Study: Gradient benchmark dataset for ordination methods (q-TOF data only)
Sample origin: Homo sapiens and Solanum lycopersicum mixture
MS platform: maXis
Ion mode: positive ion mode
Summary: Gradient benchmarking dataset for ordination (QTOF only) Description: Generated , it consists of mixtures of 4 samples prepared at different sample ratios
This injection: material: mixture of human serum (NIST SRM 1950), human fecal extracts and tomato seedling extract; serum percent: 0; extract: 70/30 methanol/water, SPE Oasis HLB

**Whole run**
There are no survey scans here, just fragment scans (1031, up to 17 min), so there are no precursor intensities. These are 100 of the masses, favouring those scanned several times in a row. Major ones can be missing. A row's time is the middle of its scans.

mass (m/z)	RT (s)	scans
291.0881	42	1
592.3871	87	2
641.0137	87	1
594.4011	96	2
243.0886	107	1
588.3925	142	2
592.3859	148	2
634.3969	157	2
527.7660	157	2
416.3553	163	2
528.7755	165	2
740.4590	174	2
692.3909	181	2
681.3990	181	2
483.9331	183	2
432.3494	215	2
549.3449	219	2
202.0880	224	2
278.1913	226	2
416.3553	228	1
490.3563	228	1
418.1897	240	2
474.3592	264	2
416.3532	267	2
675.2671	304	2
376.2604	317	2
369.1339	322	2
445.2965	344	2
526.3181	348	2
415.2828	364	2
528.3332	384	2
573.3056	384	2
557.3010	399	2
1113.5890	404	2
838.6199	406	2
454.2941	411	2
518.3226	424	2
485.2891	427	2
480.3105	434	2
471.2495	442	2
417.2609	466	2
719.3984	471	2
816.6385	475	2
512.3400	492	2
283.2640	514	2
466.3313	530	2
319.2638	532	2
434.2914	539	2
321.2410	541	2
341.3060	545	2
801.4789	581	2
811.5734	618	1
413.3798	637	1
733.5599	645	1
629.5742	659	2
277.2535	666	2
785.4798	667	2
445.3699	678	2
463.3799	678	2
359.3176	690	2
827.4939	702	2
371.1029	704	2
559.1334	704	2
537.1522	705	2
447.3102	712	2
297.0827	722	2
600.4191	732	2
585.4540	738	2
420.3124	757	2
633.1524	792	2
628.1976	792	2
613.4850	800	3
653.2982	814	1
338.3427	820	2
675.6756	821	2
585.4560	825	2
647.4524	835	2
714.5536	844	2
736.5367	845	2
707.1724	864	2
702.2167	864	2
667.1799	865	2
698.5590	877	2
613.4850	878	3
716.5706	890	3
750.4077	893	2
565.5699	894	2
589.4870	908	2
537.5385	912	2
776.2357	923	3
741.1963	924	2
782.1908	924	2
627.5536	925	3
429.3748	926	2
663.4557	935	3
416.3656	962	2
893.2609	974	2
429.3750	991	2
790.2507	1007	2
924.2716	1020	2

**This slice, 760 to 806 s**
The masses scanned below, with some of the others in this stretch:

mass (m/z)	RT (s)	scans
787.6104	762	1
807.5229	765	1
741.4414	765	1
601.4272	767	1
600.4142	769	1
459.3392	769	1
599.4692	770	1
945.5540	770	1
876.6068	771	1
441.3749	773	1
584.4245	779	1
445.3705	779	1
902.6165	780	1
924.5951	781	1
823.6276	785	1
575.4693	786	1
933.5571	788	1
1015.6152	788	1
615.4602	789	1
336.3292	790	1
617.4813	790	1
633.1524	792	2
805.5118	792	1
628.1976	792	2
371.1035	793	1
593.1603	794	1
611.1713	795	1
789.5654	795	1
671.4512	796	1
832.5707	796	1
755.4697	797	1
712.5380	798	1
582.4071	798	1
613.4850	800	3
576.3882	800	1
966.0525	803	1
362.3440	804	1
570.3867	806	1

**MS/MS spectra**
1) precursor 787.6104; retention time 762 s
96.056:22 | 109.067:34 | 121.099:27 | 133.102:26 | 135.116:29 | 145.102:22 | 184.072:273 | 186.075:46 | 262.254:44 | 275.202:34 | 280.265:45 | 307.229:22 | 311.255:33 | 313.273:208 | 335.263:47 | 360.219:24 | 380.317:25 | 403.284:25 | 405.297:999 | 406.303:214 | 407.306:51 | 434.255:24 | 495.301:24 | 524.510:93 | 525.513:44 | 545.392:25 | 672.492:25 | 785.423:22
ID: Tentative composition C46H84NaO8+. Another ion of the same compound would help confirm this.
Peak formulas, by exact mass: 405.297 = C23H42NaO4+; 313.273 = C19H37O3+

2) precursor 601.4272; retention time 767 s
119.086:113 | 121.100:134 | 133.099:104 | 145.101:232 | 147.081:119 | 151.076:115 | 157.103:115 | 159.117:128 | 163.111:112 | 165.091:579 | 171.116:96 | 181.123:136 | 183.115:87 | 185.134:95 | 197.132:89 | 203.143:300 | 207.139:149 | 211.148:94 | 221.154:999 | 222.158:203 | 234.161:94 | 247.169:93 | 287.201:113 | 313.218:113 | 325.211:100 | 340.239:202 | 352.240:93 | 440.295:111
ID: Composition C40H57O4+; not identified further. Class: Prenol lipids.
Peak formulas, by exact mass: 440.295 = C28H40O4+•; 340.239 = C23H32O2+•; 313.218 = C21H29O2+; 287.201 = C19H27O2+; 247.169 = C16H23O2+; 221.154 = C14H21O2+; 211.148 = C16H19+; 207.139 = C13H19O2+; 203.143 = C14H19O+; 197.132 = C15H17+; 181.123 = C11H17O2+; 171.116 = C13H15+; 165.091 = C10H13O2+; 163.111 = C11H15O+; 159.117 = C12H15+; 151.076 = C9H11O2+; 147.081 = C10H11O+; 145.101 = C11H13+; 121.100 = C9H13+; 119.086 = C9H11+

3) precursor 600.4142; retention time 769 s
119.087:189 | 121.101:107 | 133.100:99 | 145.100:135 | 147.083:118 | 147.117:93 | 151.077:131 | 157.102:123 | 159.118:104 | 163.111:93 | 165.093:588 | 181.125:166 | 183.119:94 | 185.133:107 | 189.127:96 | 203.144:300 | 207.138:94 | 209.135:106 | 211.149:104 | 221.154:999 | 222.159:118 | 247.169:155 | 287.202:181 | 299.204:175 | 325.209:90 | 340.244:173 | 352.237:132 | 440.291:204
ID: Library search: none. No formula scored well. Small ions: 157.102 C12H13+, 147.117 C11H15+, 121.101 C9H13+.

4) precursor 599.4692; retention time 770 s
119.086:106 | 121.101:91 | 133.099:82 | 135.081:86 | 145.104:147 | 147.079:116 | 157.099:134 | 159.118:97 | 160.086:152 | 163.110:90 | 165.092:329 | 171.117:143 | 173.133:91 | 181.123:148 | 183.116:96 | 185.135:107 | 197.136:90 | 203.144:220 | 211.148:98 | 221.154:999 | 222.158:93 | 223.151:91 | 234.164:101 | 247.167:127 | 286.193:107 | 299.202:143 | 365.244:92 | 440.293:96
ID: Tentative composition C38H63O5+. This scan alone may not settle the call.
Peak formulas, by exact mass: 299.202 = C20H27O2+; 286.193 = C19H26O2+•; 221.154 = C14H21O2+; 211.148 = C16H19+; 203.144 = C14H19O+; 183.116 = C14H15+; 181.123 = C11H17O2+; 173.133 = C13H17+; 171.117 = C13H15+; 165.092 = C10H13O2+; 159.118 = C12H15+; 135.081 = C9H11O+; 121.101 = C9H13+; 119.086 = C9H11+

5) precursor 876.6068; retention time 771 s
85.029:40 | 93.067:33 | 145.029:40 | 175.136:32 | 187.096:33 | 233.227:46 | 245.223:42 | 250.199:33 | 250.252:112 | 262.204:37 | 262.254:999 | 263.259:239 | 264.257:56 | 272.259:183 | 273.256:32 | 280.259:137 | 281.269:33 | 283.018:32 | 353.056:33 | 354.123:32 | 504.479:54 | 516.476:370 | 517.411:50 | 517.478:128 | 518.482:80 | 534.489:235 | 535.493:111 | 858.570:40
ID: A weak lead: Hex2Cer 34:2;O3, C46H85NO14, [M+H]+.
Peak formulas, by exact mass: 534.489 = C34H64NO3+; 517.411 = C29H57O7+; 516.476 = C34H62NO2+; 504.479 = C33H62NO2+; 272.259 = C16H34NO2+; 262.254 = C18H32N+; 250.252 = C17H32N+; 233.227 = C17H29+

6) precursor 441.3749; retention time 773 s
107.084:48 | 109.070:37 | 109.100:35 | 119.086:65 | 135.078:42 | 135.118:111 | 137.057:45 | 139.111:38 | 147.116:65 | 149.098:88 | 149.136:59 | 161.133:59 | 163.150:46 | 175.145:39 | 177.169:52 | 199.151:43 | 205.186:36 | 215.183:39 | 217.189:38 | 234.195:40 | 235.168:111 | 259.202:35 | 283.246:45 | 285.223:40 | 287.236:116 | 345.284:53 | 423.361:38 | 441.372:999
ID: C30H49O2+; most likely C30H48O2 as [M+H]+. No structure assigned.

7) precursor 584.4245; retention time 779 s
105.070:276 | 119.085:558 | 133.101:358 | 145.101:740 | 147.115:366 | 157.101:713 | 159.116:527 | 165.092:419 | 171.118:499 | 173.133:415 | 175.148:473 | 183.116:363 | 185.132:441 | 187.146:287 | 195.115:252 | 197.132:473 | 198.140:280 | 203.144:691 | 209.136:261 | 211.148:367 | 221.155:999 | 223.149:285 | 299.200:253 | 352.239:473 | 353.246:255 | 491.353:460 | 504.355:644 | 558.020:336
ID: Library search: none. No formula scored well. Small ions: 173.133 C13H17+, 171.118 C13H15+, 159.116 C12H15+, 157.101 C12H13+, 145.101 C11H13+, 133.101 C10H13+, 119.085 C9H11+, 105.070 C8H9+.

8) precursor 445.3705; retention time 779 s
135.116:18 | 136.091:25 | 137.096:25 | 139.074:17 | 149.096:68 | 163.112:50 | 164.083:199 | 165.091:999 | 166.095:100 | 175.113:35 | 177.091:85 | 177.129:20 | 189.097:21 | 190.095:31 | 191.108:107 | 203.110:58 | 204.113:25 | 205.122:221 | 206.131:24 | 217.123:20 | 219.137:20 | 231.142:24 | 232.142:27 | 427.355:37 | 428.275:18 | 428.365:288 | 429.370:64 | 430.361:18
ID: C29H49O3+; most likely C29H48O3 as [M+H]+. No structure assigned. Class: Prenol lipids.
Structure candidates for C29H48O3 [M+H]+, most likely first: Cc1c(C)c2c(c(C)c1O)CC(=O)C(C)(CCCC(C)CCCC(C)CCCC(C)C)O2: 0.17; Cc1c(C)c2c(c(C)c1O)CCC(C)(CCCC(C)CCCC(C)CCCC1(C)CO1)O2 (in silico): 0.06; none of these: 0.77
Peak formulas, by exact mass: 428.365 = C29H48O2+•; 205.122 = C13H17O2+; 177.091 = C11H13O2+; 165.091 = C10H13O2+; 164.083 = C10H12O2+•; 163.112 = C11H15O+; 149.096 = C10H13O+

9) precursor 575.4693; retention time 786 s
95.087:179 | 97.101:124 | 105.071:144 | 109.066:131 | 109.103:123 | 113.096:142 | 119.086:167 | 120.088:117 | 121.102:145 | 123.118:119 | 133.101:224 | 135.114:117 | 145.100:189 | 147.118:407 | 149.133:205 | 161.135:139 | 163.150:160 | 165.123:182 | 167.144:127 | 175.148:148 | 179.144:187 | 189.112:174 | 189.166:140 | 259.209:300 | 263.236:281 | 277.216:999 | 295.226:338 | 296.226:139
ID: Composition C36H63O5+; not identified further. This scan alone may not settle the call.
Peak formulas, by exact mass: 295.226 = C18H31O3+; 277.216 = C18H29O2+; 263.236 = C18H31O+; 189.112 = C9H17O4+; 179.144 = C12H19O+; 175.148 = C13H19+; 167.144 = C11H19O+; 149.133 = C11H17+; 147.118 = C11H15+; 133.101 = C10H13+; 123.118 = C9H15+; 121.102 = C9H13+; 119.086 = C9H11+; 113.096 = C7H13O+; 109.066 = C7H9O+; 97.101 = C7H13+

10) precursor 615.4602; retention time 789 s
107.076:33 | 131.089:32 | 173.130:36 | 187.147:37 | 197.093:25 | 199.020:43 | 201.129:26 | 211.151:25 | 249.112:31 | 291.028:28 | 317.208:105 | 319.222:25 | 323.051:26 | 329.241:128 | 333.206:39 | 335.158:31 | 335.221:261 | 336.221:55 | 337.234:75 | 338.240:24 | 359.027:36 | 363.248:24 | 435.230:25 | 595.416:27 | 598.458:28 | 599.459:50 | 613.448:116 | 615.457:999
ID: Tentative composition C36H64NaO6+. This scan alone may not settle the call.

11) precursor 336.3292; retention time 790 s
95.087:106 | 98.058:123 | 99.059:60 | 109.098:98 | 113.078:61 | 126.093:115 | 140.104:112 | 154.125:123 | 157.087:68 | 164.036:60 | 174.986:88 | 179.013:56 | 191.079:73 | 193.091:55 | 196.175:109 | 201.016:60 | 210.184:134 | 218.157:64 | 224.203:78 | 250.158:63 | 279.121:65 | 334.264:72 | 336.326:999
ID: Composition C22H42NO+; not identified further. This scan alone may not settle the call.

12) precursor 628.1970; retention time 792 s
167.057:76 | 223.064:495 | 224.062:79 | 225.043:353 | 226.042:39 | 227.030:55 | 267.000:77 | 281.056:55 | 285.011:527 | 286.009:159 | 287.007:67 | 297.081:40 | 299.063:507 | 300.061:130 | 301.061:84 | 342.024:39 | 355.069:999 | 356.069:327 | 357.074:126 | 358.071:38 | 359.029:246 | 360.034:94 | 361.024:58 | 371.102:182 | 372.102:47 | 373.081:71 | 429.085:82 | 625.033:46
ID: Reads as siloxane background ion.

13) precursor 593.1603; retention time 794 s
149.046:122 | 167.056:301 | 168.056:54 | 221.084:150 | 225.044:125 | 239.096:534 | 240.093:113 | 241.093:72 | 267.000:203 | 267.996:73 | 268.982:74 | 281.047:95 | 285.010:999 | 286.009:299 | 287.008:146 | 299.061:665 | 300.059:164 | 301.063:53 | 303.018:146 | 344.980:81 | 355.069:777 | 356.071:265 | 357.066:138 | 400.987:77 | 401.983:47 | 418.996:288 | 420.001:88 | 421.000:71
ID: Reads as siloxane background ion.

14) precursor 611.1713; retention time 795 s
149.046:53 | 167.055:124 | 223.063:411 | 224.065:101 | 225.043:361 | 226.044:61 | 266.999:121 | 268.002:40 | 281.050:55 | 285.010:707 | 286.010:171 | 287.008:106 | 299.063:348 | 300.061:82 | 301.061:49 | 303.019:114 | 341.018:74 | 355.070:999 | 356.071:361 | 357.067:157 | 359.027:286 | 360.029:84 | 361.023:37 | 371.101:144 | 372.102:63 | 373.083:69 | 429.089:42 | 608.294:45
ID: Reads as siloxane background ion.

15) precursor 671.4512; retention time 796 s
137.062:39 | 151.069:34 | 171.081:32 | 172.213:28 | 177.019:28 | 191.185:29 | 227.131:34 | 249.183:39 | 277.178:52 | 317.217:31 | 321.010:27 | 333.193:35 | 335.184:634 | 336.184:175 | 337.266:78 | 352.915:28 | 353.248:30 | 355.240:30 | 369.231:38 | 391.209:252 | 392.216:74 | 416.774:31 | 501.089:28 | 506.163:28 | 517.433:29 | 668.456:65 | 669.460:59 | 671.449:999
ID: Tentative composition C38H64NaO8+.
Peak formulas, by exact mass: 671.449 = precursor; 392.216 = C20H33NaO6+•; 391.209 = C20H32NaO6+; 353.248 = C24H33O2+; 333.193 = C16H29O7+; 277.178 = C15H26NaO3+; 249.183 = C14H26NaO2+; 177.019 = C9H5O4+; 171.081 = C12H11O+

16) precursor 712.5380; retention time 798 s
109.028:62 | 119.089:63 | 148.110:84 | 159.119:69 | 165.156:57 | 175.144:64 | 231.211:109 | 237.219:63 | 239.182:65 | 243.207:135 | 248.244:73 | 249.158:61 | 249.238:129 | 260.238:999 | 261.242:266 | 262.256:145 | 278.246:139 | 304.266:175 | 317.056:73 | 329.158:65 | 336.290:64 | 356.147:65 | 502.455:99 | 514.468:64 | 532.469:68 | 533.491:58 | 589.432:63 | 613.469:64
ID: Likely the lipid HexCer 34:3;O3 (C40H73NO9, [M+H]+).
Peak formulas, by exact mass: 613.469 = C35H65O8+ (loss of C5H9NO); 589.432 = C32H61O9+; 533.491 = C35H65O3+; 336.290 = C21H38NO2+; 329.158 = C16H25O7+; 260.238 = C18H30N+; 231.211 = C17H27+; 109.028 = C6H5O2+

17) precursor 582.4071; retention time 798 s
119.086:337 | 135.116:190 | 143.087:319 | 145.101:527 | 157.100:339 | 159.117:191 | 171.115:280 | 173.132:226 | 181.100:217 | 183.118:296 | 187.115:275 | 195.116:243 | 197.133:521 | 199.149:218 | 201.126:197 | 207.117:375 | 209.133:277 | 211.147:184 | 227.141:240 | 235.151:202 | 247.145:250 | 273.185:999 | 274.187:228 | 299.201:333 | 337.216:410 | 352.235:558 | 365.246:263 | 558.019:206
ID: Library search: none. No formula scored well. Small ions: 173.132 C13H17+, 159.117 C12H15+, 145.101 C11H13+, 119.086 C9H11+.

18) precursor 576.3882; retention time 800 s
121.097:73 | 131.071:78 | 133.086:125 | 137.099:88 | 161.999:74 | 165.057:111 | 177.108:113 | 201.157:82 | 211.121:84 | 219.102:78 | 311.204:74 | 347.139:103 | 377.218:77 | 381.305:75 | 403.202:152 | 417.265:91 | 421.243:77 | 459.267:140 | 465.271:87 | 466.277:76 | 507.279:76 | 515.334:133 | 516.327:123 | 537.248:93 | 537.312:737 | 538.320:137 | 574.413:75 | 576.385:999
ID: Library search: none. No formula scored well. Small ions: 131.071 C6H11O3+, 121.097 C4H13N2O2+.

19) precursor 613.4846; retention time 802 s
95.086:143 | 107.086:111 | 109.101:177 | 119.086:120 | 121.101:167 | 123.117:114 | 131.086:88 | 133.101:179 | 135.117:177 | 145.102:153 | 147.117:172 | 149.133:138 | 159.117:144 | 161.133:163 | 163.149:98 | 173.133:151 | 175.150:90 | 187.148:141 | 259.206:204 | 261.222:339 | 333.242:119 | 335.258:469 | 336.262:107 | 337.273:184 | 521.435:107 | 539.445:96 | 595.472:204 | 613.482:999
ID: Composition C39H65O5+; not identified further. Class: Glycerolipids.
Peak formulas, by exact mass: 613.482 = precursor; 595.472 = C39H63O4+ (loss of H2O); 539.445 = C36H59O3+ (loss of C3H6O2); 521.435 = C36H57O2+ (loss of C3H8O3); 337.273 = C21H37O3+; 335.258 = C21H35O3+; 333.242 = C21H33O3+; 261.222 = C18H29O+; 259.206 = C18H27O+; 187.148 = C14H19+; 173.133 = C13H17+; 163.149 = C12H19+; 161.133 = C12H17+; 159.117 = C12H15+; 149.133 = C11H17+; 147.117 = C11H15+; 145.102 = C11H13+; 135.117 = C10H15+; 133.101 = C10H13+; 131.086 = C10H11+; 123.117 = C9H15+; 121.101 = C9H13+; 119.086 = C9H11+; 109.101 = C8H13+; 107.086 = C8H11+; 95.086 = C7H11+

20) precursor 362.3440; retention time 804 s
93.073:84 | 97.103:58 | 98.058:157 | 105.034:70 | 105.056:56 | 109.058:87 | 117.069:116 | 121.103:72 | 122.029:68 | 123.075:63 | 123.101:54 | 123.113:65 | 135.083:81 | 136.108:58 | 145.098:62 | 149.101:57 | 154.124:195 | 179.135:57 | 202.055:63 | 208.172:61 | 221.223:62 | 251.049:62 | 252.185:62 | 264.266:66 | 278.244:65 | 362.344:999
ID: Tentative composition C24H44NO+. This scan alone may not settle the call.

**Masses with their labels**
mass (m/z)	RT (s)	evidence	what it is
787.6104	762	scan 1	tentatively C46H84NaO8+
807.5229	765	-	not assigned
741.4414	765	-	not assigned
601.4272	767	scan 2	C40H57O4+
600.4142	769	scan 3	not assigned
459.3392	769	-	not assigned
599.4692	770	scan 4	tentatively C38H63O5+
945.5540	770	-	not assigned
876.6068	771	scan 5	tentatively Hex2Cer 34:2;O3, C46H85NO14 [M+H]+
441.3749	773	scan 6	probably C30H48O2 [M+H]+
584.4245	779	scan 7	not assigned
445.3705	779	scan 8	probably C29H48O3 [M+H]+
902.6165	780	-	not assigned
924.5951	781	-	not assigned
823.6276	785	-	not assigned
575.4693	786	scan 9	probably C36H63O5+
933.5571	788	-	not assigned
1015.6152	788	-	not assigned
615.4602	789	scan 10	tentatively C36H64NaO6+
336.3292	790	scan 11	probably C22H42NO+
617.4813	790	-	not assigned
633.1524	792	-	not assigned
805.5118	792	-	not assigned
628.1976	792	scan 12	probably a siloxane background ion
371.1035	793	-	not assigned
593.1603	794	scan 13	probably a siloxane background ion
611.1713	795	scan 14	probably a siloxane background ion
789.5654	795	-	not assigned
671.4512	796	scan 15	tentatively C38H64NaO8+
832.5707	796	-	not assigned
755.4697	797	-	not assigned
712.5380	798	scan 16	likely HexCer 34:3;O3, C40H73NO9 [M+H]+
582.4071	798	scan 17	not assigned
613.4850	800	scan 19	C39H65O5+
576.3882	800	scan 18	not assigned
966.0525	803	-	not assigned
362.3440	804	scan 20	tentatively C24H44NO+
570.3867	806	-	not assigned